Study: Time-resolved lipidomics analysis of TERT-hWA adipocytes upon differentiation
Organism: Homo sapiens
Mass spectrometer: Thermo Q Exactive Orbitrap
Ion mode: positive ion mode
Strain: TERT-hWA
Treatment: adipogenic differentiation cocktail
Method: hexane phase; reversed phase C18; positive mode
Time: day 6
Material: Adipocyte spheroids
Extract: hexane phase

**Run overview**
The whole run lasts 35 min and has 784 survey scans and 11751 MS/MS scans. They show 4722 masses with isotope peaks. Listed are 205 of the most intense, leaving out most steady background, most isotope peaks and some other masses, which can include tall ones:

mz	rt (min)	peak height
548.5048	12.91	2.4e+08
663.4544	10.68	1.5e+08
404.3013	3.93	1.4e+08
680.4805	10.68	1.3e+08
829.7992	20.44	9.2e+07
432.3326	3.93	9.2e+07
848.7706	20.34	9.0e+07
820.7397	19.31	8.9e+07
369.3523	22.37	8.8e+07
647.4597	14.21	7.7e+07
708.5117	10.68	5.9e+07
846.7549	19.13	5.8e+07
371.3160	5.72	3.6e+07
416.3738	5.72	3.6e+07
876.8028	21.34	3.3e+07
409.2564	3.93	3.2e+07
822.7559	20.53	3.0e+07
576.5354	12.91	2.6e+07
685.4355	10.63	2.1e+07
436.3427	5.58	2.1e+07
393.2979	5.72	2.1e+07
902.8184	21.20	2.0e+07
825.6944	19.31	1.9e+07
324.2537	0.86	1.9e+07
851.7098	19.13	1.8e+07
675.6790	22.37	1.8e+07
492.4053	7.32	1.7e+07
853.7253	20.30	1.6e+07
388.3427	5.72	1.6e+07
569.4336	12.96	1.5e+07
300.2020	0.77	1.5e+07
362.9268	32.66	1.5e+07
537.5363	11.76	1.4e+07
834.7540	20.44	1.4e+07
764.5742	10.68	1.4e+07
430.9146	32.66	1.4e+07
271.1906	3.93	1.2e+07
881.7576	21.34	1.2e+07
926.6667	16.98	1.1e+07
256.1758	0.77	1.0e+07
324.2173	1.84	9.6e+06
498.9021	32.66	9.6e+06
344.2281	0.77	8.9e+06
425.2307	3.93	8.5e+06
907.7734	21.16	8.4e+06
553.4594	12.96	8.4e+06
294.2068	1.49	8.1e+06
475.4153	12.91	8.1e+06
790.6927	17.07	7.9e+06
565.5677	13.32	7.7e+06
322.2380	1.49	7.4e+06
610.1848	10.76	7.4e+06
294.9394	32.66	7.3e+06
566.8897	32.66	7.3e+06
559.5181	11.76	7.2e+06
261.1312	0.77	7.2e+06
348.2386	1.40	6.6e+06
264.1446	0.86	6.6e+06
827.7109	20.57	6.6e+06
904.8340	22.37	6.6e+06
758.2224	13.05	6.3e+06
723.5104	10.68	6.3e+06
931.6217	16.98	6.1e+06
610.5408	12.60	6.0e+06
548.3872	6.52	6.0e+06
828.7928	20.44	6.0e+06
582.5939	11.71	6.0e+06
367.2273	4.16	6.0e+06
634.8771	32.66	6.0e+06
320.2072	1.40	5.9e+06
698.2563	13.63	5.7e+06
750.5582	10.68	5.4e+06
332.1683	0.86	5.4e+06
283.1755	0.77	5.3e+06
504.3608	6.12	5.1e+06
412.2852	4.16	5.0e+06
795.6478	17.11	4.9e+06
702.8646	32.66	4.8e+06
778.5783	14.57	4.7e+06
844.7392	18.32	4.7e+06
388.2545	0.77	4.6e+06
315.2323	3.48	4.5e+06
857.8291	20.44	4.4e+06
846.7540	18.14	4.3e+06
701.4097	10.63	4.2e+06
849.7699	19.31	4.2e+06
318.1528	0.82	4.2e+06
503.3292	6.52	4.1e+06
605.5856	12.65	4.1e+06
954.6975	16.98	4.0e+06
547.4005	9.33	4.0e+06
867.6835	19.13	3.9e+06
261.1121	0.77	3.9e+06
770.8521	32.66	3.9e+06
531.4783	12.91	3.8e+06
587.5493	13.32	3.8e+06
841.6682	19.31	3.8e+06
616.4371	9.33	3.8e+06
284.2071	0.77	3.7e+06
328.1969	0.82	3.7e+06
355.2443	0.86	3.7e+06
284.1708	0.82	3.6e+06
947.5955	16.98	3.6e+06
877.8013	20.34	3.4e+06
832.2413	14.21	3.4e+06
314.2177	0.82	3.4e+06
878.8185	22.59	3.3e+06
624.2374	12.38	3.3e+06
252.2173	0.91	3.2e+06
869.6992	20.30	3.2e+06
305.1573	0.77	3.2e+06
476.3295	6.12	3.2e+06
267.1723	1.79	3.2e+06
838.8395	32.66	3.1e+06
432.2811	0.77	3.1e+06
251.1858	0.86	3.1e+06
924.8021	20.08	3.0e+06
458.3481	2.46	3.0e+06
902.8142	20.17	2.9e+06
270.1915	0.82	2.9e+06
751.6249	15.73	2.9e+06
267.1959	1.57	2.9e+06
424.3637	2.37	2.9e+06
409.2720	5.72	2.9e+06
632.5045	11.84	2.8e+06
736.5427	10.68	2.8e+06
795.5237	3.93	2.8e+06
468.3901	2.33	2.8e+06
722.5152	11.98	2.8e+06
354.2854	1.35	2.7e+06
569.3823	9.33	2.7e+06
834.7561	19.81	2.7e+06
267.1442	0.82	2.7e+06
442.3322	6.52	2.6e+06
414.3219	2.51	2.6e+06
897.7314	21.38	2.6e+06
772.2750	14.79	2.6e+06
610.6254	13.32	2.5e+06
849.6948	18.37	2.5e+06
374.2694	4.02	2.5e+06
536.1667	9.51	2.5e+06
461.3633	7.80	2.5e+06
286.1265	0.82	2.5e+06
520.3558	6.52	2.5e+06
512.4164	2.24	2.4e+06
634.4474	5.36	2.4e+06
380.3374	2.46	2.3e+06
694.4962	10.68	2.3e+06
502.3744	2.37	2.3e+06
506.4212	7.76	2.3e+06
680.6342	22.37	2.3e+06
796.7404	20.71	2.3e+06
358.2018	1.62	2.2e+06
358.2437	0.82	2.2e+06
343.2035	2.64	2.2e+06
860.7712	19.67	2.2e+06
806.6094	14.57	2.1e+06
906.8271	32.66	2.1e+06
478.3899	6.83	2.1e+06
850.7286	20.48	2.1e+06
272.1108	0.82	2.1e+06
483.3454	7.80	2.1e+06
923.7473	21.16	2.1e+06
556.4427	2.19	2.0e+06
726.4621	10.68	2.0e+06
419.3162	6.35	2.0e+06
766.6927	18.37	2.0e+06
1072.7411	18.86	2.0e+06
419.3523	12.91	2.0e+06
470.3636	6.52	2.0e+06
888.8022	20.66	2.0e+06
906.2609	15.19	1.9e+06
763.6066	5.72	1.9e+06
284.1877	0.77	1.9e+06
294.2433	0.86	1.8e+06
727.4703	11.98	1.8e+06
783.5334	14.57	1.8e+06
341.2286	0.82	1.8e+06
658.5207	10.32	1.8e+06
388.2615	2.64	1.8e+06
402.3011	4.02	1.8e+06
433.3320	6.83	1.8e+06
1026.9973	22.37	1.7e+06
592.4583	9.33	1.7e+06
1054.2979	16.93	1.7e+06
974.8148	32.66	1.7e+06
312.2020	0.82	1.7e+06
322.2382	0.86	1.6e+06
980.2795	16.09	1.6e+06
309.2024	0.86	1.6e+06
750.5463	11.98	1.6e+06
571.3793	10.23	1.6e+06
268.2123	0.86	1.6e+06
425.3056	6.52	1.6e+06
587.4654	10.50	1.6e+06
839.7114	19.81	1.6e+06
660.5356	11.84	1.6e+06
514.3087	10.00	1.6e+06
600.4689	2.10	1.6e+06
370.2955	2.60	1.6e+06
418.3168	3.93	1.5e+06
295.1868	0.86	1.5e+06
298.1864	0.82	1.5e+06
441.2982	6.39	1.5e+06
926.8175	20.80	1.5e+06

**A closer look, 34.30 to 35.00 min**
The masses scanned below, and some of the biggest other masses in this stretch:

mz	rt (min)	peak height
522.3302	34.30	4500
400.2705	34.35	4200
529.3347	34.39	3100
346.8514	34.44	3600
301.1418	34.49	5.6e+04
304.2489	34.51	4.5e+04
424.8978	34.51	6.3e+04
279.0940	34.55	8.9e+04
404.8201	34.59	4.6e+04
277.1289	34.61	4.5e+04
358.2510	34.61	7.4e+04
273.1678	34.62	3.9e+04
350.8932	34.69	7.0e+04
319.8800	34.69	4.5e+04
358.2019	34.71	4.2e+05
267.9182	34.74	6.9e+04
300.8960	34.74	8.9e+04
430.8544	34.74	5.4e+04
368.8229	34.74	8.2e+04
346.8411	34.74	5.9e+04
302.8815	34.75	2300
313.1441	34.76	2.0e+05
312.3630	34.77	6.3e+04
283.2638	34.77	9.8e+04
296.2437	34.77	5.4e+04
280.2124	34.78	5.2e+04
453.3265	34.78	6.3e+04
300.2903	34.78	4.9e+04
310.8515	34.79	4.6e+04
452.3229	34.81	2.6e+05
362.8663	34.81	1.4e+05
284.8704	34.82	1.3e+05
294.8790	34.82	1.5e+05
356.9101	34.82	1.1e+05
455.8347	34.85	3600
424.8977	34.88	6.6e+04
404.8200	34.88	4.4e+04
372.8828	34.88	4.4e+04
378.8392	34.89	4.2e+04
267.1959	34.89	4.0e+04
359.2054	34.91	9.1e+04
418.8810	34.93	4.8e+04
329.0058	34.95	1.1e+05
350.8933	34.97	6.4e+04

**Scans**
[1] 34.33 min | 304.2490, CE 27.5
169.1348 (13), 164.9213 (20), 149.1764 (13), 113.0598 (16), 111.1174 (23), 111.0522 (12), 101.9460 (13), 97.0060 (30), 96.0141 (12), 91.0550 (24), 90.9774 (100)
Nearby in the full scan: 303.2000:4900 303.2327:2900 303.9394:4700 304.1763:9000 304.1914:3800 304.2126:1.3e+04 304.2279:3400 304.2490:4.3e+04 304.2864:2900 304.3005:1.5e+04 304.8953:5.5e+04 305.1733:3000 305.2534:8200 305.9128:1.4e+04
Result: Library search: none. Formula: undetermined. Fragments with one fitting formula: 111.1174 C8H15+, 91.0550 C7H7+. Often a marker: 91.0550 (benzyl or tropylium); isomers are possible. The spectrum may be mixed.

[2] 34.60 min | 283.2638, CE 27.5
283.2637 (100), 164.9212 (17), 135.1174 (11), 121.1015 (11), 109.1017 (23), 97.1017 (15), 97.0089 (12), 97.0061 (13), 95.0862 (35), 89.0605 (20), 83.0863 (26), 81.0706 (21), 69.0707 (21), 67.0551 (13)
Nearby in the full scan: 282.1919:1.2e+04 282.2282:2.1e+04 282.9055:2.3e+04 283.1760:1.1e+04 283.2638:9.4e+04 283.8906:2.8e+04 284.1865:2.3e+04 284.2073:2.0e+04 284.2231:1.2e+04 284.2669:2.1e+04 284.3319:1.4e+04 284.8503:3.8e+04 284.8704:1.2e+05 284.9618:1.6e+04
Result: Ion C18H35O2+, likely [M+H]+ of C18H34O2; structure open. Confidence 0.74.
Peaks:
m/z 67.0551 C5H7+
m/z 69.0707 C5H9+
m/z 81.0706 C6H9+
m/z 83.0863 C6H11+
m/z 95.0862 C7H11+
m/z 97.1017 C7H13+
m/z 109.1017 C8H13+
m/z 121.1015 C9H13+
m/z 135.1174 C10H15+
m/z 283.2637 C18H35O2+ precursor

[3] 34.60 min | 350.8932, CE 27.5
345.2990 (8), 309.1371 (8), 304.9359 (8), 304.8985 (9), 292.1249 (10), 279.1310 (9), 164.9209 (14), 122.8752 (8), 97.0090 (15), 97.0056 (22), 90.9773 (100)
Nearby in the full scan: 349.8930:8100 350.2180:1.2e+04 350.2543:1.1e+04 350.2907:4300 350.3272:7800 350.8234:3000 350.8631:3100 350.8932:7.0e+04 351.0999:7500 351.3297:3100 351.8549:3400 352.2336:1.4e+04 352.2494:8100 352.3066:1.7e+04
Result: Reads as inorganic or metal-containing ion. A better scan would help confirm this. Confidence 0.78.

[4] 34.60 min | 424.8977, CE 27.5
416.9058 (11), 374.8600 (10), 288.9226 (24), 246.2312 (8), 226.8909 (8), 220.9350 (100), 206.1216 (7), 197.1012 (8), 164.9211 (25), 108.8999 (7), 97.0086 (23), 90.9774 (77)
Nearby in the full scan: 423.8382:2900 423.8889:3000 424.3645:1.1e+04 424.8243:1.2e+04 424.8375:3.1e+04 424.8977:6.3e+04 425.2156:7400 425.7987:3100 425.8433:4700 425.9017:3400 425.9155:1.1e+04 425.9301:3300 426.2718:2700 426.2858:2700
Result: Reads as inorganic or metal-containing ion. A better scan would help confirm this. Confidence 0.78.

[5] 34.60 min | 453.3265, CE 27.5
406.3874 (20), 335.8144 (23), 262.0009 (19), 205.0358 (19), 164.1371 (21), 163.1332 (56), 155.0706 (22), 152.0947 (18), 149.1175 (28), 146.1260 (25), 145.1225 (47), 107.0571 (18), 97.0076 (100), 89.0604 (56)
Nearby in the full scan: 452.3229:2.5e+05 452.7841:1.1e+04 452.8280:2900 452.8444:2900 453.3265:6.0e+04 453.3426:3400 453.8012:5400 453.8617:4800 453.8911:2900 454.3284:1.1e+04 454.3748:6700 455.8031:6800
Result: The ion is C22H46NO8+. What was isolated is the M+1 isotope of that ion.

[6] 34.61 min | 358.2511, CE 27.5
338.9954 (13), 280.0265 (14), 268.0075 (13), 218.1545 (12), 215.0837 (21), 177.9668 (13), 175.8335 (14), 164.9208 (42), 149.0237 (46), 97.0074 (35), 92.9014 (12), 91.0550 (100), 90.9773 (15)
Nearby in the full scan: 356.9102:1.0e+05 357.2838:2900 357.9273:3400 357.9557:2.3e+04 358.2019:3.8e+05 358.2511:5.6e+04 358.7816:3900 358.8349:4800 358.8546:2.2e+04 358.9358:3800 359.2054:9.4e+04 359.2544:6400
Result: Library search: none. Formula: undetermined. Fragments with one fitting formula: 149.0237 C8H5O3+, 91.0550 C7H7+. Often a marker: 149.0237 (phthalate), 91.0550 (benzyl or tropylium); isomers are possible. The spectrum may be mixed.

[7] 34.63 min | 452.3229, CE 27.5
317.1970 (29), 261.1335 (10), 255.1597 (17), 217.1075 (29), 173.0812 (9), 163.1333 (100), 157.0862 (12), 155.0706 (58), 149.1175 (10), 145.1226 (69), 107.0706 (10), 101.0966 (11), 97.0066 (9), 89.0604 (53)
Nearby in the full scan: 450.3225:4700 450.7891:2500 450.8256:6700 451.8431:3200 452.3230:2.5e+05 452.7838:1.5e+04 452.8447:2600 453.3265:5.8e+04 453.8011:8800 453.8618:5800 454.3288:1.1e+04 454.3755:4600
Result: [M+NH4]+ of C22H42O8; best candidate, uncertain: Bis[2-(2-butoxyethoxy)ethyl] hexandioate, CCCCOCCOCCOC(=O)CCCCC(=O)OCCOCCOCCCC. Confidence 0.69.
Ranked candidates for C22H42O8 [M+NH4]+:
Bis[2-(2-butoxyethoxy)ethyl] hexandioate, CCCCOCCOCCOC(=O)CCCCC(=O)OCCOCCOCCCC 69%
not listed 31%
Peaks:
m/z 89.0604 C4H9O2+
m/z 101.0966 C6H13O+
m/z 107.0706 C4H11O3+
m/z 145.1226 C8H17O2+
m/z 149.1175 C7H17O3+
m/z 155.0706 C8H11O3+
m/z 157.0862 C8H13O3+
m/z 163.1333 C8H19O3+
m/z 173.0812 C8H13O4+
m/z 217.1075 C10H17O5+

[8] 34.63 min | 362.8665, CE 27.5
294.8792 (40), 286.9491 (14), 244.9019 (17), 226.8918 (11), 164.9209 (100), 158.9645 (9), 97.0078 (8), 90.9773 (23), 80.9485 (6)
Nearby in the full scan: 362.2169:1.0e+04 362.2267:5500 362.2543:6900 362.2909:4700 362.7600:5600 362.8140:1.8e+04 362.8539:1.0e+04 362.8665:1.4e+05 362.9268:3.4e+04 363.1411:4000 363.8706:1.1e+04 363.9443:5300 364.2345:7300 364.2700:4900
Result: Reads as inorganic or metal-containing ion. Confidence 0.80.

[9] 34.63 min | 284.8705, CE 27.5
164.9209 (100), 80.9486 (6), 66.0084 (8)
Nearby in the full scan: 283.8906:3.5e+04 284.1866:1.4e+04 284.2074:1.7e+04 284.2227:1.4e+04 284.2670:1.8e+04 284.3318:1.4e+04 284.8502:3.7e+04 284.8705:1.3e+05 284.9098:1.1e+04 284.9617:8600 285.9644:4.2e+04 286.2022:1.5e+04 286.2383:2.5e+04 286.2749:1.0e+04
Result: Reads as inorganic or metal-containing ion. Confidence 0.80.

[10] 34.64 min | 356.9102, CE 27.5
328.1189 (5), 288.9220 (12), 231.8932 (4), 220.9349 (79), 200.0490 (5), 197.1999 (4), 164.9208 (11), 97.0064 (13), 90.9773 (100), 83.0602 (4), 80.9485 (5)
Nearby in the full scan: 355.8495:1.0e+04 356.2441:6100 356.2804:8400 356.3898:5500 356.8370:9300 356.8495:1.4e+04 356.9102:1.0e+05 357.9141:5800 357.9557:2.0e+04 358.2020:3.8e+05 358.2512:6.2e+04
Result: Reads as inorganic or metal-containing ion. A better scan would help confirm this. Confidence 0.78.

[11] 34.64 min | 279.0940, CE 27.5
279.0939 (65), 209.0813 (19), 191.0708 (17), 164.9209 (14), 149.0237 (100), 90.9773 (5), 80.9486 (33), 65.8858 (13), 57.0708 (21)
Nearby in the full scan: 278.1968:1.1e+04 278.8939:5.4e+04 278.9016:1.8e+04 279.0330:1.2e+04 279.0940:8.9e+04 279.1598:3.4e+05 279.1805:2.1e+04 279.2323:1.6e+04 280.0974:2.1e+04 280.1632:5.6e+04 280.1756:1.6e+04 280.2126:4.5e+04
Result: Ion formula probably C18H16OP+. Much of the strong signal is not assigned to this ion. The spectrum may be mixed.

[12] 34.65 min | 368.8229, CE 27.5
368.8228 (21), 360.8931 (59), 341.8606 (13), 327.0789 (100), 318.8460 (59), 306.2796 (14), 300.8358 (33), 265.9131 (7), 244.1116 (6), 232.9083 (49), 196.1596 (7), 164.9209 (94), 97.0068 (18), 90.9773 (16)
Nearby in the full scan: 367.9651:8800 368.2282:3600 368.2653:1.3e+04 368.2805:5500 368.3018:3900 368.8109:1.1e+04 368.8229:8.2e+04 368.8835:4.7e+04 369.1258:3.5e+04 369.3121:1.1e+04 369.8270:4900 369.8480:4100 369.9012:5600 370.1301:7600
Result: Reads as inorganic or metal-containing ion. Confidence 0.80. The spectrum may be mixed.

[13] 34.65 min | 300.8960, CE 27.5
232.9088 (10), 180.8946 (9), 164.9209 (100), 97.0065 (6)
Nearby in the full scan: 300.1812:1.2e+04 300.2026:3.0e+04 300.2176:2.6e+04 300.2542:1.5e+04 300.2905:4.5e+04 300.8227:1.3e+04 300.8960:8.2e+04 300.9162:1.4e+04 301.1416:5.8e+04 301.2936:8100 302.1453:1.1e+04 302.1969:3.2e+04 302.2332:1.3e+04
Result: Reads as inorganic or metal-containing ion. Confidence 0.80. The spectrum may be mixed.

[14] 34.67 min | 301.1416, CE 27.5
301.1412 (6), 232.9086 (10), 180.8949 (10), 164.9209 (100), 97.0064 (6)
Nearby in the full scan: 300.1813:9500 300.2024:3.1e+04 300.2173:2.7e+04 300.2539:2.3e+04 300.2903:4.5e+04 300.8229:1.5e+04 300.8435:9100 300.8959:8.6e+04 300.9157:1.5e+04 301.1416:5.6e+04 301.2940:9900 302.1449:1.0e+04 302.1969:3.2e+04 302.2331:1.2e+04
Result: The ion is C16H22NaO4+. Another ion of the same compound would help confirm this. Much of the strong signal is not assigned to this ion. The spectrum may be mixed.

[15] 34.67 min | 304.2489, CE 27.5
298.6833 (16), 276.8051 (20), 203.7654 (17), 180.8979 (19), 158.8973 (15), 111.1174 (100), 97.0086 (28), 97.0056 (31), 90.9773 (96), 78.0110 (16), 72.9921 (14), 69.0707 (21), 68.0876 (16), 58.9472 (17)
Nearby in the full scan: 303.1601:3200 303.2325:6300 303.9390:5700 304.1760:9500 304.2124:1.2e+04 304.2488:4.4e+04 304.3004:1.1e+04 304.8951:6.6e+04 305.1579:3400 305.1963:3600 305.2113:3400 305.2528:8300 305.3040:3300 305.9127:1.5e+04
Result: Ion formula probably C16H34NO4+. A better scan would help confirm this. Much of the strong signal is not assigned to this ion. The spectrum may be mixed.

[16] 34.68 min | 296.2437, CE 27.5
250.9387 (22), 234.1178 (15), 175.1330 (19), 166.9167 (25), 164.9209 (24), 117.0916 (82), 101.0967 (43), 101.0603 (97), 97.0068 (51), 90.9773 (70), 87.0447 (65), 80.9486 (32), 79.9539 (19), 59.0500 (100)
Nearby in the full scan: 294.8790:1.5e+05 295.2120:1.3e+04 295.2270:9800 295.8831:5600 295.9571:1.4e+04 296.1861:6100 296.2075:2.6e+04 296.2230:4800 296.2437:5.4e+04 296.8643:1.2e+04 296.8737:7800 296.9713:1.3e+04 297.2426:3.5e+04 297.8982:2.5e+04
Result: Ion formula probably C14H34NO5+. This spectrum alone may not be enough to confirm it. Confidence 0.82. The spectrum may be mixed.
Ranked candidates for C14H30O5 [M+NH4]+:
1-[2-[2-[2-(2-ethoxyethoxy)ethoxy]ethoxy]ethoxy]butane, CCCCOCCOCCOCCOCCOCC 35%
not listed 65%
Peaks:
m/z 59.0500 C3H7O+
m/z 87.0447 C4H7O2+
m/z 101.0603 C5H9O2+
m/z 101.0967 C6H13O+
m/z 117.0916 C6H13O2+

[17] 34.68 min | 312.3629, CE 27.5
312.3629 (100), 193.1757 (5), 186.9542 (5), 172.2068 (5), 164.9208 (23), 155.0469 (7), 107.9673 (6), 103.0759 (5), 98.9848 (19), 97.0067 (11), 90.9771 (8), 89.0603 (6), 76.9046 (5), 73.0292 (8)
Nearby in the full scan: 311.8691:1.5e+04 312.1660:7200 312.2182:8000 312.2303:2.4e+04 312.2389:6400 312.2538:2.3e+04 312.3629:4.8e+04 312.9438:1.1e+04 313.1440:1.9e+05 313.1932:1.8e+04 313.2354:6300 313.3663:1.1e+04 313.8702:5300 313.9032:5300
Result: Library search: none. Formula: undetermined. Fragments with one fitting formula: 172.2068 C11H26N+, 103.0759 C5H11O2+, 89.0603 C4H9O2+, 73.0292 C3H5O2+. Often a marker: 89.0603 (polyethylene glycol unit); isomers are possible. The spectrum may be mixed.

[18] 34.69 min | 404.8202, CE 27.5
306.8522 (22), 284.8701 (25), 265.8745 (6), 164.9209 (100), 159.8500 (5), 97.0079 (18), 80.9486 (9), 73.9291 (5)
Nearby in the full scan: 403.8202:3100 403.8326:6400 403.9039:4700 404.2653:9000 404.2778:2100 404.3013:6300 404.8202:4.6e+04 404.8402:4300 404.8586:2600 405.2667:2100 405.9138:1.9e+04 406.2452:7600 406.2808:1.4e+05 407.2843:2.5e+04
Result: Reads as inorganic or metal-containing ion. Confidence 0.80.

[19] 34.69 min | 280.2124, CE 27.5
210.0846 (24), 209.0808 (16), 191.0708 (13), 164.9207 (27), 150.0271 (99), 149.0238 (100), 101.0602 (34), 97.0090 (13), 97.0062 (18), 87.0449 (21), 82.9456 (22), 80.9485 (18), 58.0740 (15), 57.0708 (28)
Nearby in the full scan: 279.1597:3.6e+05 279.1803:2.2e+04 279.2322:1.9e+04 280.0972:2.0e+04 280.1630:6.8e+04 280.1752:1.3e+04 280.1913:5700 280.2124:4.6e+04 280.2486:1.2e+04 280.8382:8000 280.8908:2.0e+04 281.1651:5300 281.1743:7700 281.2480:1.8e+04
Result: Ion formula probably C13H30NO5+. The spectrum may be mixed.

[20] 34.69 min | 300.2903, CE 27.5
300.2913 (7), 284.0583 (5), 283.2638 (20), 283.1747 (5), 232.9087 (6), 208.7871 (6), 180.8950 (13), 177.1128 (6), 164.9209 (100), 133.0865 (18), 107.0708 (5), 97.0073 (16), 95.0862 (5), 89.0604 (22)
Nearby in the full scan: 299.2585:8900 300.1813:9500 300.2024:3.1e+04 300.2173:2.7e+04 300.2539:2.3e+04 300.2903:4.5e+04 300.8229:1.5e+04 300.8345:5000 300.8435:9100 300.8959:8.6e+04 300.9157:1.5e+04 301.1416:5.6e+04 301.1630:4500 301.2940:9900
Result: Ion formula probably C18H38NO2+. Much of the strong signal is not assigned to this ion. The spectrum may be mixed.

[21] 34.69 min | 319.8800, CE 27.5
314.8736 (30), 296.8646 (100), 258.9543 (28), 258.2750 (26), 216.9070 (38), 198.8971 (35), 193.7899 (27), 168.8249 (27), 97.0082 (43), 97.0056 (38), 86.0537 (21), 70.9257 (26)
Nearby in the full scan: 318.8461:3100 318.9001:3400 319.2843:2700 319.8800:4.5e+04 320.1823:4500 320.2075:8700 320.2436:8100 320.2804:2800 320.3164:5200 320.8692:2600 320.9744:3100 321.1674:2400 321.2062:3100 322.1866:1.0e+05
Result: Reads as inorganic or metal-containing ion. Confidence 0.65.

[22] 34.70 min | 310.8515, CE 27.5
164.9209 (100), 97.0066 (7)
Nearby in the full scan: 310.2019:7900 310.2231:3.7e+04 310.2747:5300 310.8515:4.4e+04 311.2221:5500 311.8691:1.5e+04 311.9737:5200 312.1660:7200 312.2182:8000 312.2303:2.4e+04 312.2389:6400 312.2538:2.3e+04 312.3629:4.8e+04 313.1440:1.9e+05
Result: Reads as inorganic or metal-containing ion. Confidence 0.80.

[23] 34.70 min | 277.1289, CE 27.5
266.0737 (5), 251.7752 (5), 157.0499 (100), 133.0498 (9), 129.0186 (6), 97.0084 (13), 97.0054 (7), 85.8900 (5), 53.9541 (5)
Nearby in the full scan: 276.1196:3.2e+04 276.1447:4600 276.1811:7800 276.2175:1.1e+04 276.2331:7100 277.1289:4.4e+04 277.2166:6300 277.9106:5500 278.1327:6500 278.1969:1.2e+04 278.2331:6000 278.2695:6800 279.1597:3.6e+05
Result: [M+H]+ of C12H20O7, probably Triethyl citrate, CCOC(=O)CC(O)(CC(=O)OCC)C(=O)OCC. Confidence 0.83. Class: Carboxylic acids and derivatives.
Ranked candidates for C12H20O7 [M+H]+:
Triethyl citrate, CCOC(=O)CC(O)(CC(=O)OCC)C(=O)OCC 83%
not listed 17%
Peaks:
m/z 129.0186 C5H5O4+
m/z 133.0498 C5H9O4+
m/z 157.0499 C7H9O4+

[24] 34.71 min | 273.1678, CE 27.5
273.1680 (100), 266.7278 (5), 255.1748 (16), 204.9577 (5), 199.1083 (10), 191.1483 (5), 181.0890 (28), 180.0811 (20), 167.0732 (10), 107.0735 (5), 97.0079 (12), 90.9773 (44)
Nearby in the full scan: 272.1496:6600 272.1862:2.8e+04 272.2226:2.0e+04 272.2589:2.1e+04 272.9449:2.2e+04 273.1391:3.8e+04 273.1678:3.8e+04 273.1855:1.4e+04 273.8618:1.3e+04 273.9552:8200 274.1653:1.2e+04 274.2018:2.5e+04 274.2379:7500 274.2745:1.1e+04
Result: The ion is C12H26NaO5+. Another ion of the same compound would help confirm this. The spectrum may be mixed.

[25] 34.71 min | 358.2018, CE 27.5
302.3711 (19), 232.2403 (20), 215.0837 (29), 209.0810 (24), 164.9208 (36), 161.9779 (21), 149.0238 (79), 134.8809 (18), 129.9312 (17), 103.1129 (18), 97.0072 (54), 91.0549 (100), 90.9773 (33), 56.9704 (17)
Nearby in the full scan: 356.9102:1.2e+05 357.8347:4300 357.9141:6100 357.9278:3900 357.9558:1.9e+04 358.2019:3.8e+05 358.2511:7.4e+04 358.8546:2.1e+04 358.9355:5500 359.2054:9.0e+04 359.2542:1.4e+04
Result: Ion formula probably C21H28NO4+. Much of the strong signal is not assigned to this ion.

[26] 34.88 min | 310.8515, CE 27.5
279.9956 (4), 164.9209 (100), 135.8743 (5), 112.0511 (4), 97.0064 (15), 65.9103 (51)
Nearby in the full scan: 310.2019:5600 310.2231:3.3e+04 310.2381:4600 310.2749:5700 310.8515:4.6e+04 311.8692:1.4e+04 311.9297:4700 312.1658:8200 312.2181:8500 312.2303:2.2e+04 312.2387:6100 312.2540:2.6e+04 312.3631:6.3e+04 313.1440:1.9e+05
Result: Reads as inorganic or metal-containing ion. A better scan would help confirm this. Confidence 0.78.

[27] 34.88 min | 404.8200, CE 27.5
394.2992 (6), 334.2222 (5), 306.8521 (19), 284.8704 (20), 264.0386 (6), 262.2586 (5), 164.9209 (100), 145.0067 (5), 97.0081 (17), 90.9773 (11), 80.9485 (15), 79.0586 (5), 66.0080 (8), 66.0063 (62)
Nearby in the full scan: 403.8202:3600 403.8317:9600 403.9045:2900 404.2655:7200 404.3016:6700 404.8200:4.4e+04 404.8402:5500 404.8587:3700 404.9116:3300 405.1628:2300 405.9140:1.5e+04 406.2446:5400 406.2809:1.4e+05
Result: Reads as inorganic or metal-containing ion. Confidence 0.80.

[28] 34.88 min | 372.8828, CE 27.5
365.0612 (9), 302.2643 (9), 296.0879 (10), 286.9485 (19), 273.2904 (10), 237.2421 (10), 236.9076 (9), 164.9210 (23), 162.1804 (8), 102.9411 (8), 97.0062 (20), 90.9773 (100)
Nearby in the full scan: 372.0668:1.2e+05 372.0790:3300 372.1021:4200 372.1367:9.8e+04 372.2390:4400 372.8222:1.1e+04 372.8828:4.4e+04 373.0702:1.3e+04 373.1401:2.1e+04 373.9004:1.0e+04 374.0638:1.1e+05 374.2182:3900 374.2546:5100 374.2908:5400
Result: Reads as inorganic or metal-containing ion. Confidence 0.80. The spectrum may be mixed.

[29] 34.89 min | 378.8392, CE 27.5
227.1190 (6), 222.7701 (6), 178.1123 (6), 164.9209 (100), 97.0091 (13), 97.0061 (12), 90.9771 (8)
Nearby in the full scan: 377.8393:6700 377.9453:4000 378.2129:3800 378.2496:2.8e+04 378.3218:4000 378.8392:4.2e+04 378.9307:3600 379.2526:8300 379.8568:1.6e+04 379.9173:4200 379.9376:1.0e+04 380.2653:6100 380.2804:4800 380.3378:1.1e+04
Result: Reads as inorganic or metal-containing ion. A better scan would help confirm this. Confidence 0.78.

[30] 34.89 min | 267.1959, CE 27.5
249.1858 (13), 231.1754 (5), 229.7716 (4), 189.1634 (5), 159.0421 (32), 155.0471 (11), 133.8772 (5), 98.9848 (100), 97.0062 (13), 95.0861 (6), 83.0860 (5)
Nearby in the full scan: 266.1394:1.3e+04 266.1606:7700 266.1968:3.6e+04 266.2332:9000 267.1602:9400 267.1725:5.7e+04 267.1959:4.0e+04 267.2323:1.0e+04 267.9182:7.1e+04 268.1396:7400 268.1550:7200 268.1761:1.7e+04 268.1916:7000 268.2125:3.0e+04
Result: Ion formula probably C16H27O3+. This spectrum alone may not be enough to confirm it. Much of the strong signal is not assigned to this ion. The spectrum may be mixed.

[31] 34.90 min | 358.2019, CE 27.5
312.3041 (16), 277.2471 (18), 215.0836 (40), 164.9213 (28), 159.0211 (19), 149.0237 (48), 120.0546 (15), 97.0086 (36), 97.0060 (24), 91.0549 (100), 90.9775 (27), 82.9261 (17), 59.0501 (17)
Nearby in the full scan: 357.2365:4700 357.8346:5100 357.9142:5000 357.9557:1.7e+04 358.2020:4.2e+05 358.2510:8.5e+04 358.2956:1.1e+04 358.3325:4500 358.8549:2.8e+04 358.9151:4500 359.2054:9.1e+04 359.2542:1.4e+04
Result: Ion formula probably C21H28NO4+. A better scan would help confirm this. Much of the strong signal is not assigned to this ion.

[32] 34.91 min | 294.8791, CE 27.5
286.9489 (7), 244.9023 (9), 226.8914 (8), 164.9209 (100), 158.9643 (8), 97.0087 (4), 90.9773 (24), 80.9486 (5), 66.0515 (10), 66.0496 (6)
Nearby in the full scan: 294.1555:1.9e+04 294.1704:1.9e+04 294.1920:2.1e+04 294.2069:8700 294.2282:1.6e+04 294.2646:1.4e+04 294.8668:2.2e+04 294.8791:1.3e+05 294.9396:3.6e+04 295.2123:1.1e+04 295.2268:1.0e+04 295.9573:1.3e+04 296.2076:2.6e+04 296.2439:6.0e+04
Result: Reads as inorganic or metal-containing ion. Confidence 0.80.

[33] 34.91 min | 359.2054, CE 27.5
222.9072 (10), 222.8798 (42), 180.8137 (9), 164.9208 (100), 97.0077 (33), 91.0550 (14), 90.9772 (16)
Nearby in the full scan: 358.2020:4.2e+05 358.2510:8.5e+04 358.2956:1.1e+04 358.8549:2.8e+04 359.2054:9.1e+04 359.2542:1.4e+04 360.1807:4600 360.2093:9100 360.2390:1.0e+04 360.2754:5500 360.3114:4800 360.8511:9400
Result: Ion formula probably C21H28NO4+. What was isolated is the M+1 isotope of that ion.

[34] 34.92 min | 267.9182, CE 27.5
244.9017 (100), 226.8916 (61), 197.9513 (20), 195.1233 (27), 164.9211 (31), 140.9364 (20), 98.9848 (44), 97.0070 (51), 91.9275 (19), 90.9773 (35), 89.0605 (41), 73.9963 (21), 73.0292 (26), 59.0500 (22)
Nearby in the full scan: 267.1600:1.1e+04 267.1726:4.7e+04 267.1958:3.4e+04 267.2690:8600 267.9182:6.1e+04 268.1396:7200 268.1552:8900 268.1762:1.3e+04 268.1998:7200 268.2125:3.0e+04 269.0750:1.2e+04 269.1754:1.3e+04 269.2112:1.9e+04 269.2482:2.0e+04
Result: Reads as inorganic or metal-containing ion. Confidence 0.80. The spectrum may be mixed.

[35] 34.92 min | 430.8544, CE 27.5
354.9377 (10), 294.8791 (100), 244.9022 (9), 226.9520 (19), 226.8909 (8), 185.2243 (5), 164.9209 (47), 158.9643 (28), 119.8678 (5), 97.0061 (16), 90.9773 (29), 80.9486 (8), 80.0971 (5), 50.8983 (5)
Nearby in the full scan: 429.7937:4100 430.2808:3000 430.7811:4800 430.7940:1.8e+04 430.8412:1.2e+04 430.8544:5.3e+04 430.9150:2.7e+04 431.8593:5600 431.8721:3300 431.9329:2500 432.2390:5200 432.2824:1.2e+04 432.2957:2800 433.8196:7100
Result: Reads as inorganic or metal-containing ion. Confidence 0.80. The spectrum may be mixed.

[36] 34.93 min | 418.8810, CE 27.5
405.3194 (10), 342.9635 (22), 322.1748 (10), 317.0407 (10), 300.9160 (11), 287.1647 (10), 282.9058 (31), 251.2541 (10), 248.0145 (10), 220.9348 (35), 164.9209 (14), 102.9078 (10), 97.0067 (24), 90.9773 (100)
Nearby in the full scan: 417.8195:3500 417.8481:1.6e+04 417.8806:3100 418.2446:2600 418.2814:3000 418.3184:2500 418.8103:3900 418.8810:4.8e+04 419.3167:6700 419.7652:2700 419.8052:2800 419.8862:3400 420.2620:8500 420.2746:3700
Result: Reads as inorganic or metal-containing ion. Confidence 0.80.

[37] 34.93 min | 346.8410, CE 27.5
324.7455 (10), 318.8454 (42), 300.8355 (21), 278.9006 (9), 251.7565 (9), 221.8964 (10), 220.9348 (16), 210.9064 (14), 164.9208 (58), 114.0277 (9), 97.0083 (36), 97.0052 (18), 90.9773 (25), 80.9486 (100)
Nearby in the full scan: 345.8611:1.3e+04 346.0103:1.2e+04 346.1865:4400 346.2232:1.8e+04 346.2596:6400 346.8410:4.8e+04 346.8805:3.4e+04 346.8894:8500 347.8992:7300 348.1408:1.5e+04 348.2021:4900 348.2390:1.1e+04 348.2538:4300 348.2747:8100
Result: Reads as inorganic or metal-containing ion. Confidence 0.80. The spectrum may be mixed.

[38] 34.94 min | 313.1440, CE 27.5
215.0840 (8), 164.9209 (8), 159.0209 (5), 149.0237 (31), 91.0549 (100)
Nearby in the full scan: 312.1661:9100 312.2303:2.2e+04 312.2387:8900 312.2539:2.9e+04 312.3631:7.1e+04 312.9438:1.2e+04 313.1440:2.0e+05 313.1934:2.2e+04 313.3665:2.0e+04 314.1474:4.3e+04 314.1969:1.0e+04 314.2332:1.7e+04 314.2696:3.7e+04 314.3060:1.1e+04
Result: [M+H]+ of C19H20O4; probably Benzyl butyl phthalate, CCCCOC(=O)c1ccccc1C(=O)OCc1ccccc1 or a near isomer. Confidence 0.82. Class: Benzene and substituted derivatives.
Peaks:
m/z 91.0549 C7H7+
m/z 149.0237 C8H5O3+

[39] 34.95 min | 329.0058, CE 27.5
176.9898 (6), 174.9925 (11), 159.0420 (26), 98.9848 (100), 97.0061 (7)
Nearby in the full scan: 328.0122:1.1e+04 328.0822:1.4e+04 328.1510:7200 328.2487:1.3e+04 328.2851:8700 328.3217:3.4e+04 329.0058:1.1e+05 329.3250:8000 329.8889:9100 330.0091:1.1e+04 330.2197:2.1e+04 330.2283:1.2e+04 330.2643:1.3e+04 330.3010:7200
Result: Ion formula probably C9H19Cl3O4P+. What was isolated is the M+2 isotope of that ion.

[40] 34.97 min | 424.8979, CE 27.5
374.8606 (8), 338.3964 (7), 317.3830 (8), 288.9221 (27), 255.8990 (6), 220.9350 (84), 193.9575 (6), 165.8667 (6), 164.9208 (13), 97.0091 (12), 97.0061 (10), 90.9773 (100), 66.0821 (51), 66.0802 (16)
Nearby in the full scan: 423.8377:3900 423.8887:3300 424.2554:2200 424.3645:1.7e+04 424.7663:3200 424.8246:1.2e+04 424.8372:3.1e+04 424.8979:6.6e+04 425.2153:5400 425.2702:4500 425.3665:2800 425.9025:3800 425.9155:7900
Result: Reads as inorganic or metal-containing ion. A better scan would help confirm this. Confidence 0.78.

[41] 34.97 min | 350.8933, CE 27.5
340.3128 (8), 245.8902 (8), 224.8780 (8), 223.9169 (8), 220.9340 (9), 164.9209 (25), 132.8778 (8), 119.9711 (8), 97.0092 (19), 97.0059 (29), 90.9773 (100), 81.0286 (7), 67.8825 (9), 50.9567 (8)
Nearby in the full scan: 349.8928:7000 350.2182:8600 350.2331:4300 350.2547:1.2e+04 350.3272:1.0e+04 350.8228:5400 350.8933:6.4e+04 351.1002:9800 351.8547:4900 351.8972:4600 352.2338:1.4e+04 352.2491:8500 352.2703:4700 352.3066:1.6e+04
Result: Reads as inorganic or metal-containing ion. Confidence 0.80.

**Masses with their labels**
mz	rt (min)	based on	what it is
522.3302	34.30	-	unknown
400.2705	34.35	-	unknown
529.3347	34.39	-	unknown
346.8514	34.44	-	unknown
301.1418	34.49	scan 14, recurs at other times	probably C16H22NaO4+ (the spectrum may be mixed) (perhaps background, or a peak's tail)
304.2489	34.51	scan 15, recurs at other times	tentatively C16H34NO4+ (the spectrum may be mixed) (perhaps background, or a peak's tail)
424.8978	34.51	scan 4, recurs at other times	probably an inorganic or metal-containing ion (perhaps background, or a peak's tail)
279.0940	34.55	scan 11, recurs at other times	tentatively C18H16OP+ (the spectrum may be mixed) (perhaps background, or a peak's tail)
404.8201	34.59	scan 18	probably an inorganic or metal-containing ion
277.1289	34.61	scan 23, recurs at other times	likely Triethyl citrate, C12H20O7 [M+H]+, usually a lab contaminant (perhaps background, or a peak's tail)
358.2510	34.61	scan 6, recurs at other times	unknown (perhaps background, or a peak's tail)
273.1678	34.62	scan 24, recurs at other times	probably C12H26NaO5+ (the spectrum may be mixed) (perhaps background, or a peak's tail)
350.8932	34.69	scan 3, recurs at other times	probably an inorganic or metal-containing ion (perhaps background, or a peak's tail)
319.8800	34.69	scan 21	probably an inorganic or metal-containing ion
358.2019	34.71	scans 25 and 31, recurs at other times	tentatively C21H28NO4+ (the spectrum may be mixed) (perhaps background, or a peak's tail)
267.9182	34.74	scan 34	probably an inorganic or metal-containing ion
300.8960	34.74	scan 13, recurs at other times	probably an inorganic or metal-containing ion (perhaps background, or a peak's tail)
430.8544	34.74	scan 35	probably an inorganic or metal-containing ion
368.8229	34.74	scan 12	probably an inorganic or metal-containing ion
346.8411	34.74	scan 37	probably an inorganic or metal-containing ion
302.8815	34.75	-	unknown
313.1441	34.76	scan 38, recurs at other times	likely Benzyl butyl phthalate or an isomer, C19H20O4 [M+H]+, usually a lab contaminant (perhaps background, or a peak's tail)
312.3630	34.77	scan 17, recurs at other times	unknown (perhaps background, or a peak's tail)
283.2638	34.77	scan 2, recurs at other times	probably C18H34O2 [M+H]+ (perhaps background, or a peak's tail)
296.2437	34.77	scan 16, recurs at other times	tentatively C14H34NO5+ (the spectrum may be mixed) (perhaps background, or a peak's tail)
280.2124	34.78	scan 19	tentatively C13H30NO5+ (the spectrum may be mixed)
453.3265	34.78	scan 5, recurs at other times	perhaps an isotope peak of C22H46NO8+ (perhaps background, or a peak's tail)
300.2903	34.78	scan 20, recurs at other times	tentatively C18H38NO2+ (the spectrum may be mixed) (perhaps background, or a peak's tail)
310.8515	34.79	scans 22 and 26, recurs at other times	probably an inorganic or metal-containing ion (perhaps background, or a peak's tail)
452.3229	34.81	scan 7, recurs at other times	tentatively Bis[2-(2-butoxyethoxy)ethyl] hexandioate, C22H42O8 [M+NH4]+, usually a lab contaminant (perhaps background, or a peak's tail)
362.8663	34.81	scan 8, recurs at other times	probably an inorganic or metal-containing ion (perhaps background, or a peak's tail)
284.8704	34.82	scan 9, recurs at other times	probably an inorganic or metal-containing ion (perhaps background, or a peak's tail)
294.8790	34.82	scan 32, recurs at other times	probably an inorganic or metal-containing ion (perhaps background, or a peak's tail)
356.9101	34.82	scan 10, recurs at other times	probably an inorganic or metal-containing ion (perhaps background, or a peak's tail)
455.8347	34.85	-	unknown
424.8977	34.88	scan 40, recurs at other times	probably an inorganic or metal-containing ion (perhaps background, or a peak's tail)
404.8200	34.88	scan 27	probably an inorganic or metal-containing ion
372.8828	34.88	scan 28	probably an inorganic or metal-containing ion
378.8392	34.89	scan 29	probably an inorganic or metal-containing ion
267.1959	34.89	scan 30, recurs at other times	tentatively C16H27O3+ (the spectrum may be mixed) (perhaps background, or a peak's tail)
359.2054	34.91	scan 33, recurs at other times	perhaps an isotope peak of C21H28NO4+ (perhaps background, or a peak's tail)
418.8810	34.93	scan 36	probably an inorganic or metal-containing ion
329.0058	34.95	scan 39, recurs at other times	perhaps an isotope peak of C9H19Cl3O4P+ (perhaps background, or a peak's tail)
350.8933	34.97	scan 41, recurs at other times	probably an inorganic or metal-containing ion (perhaps background, or a peak's tail)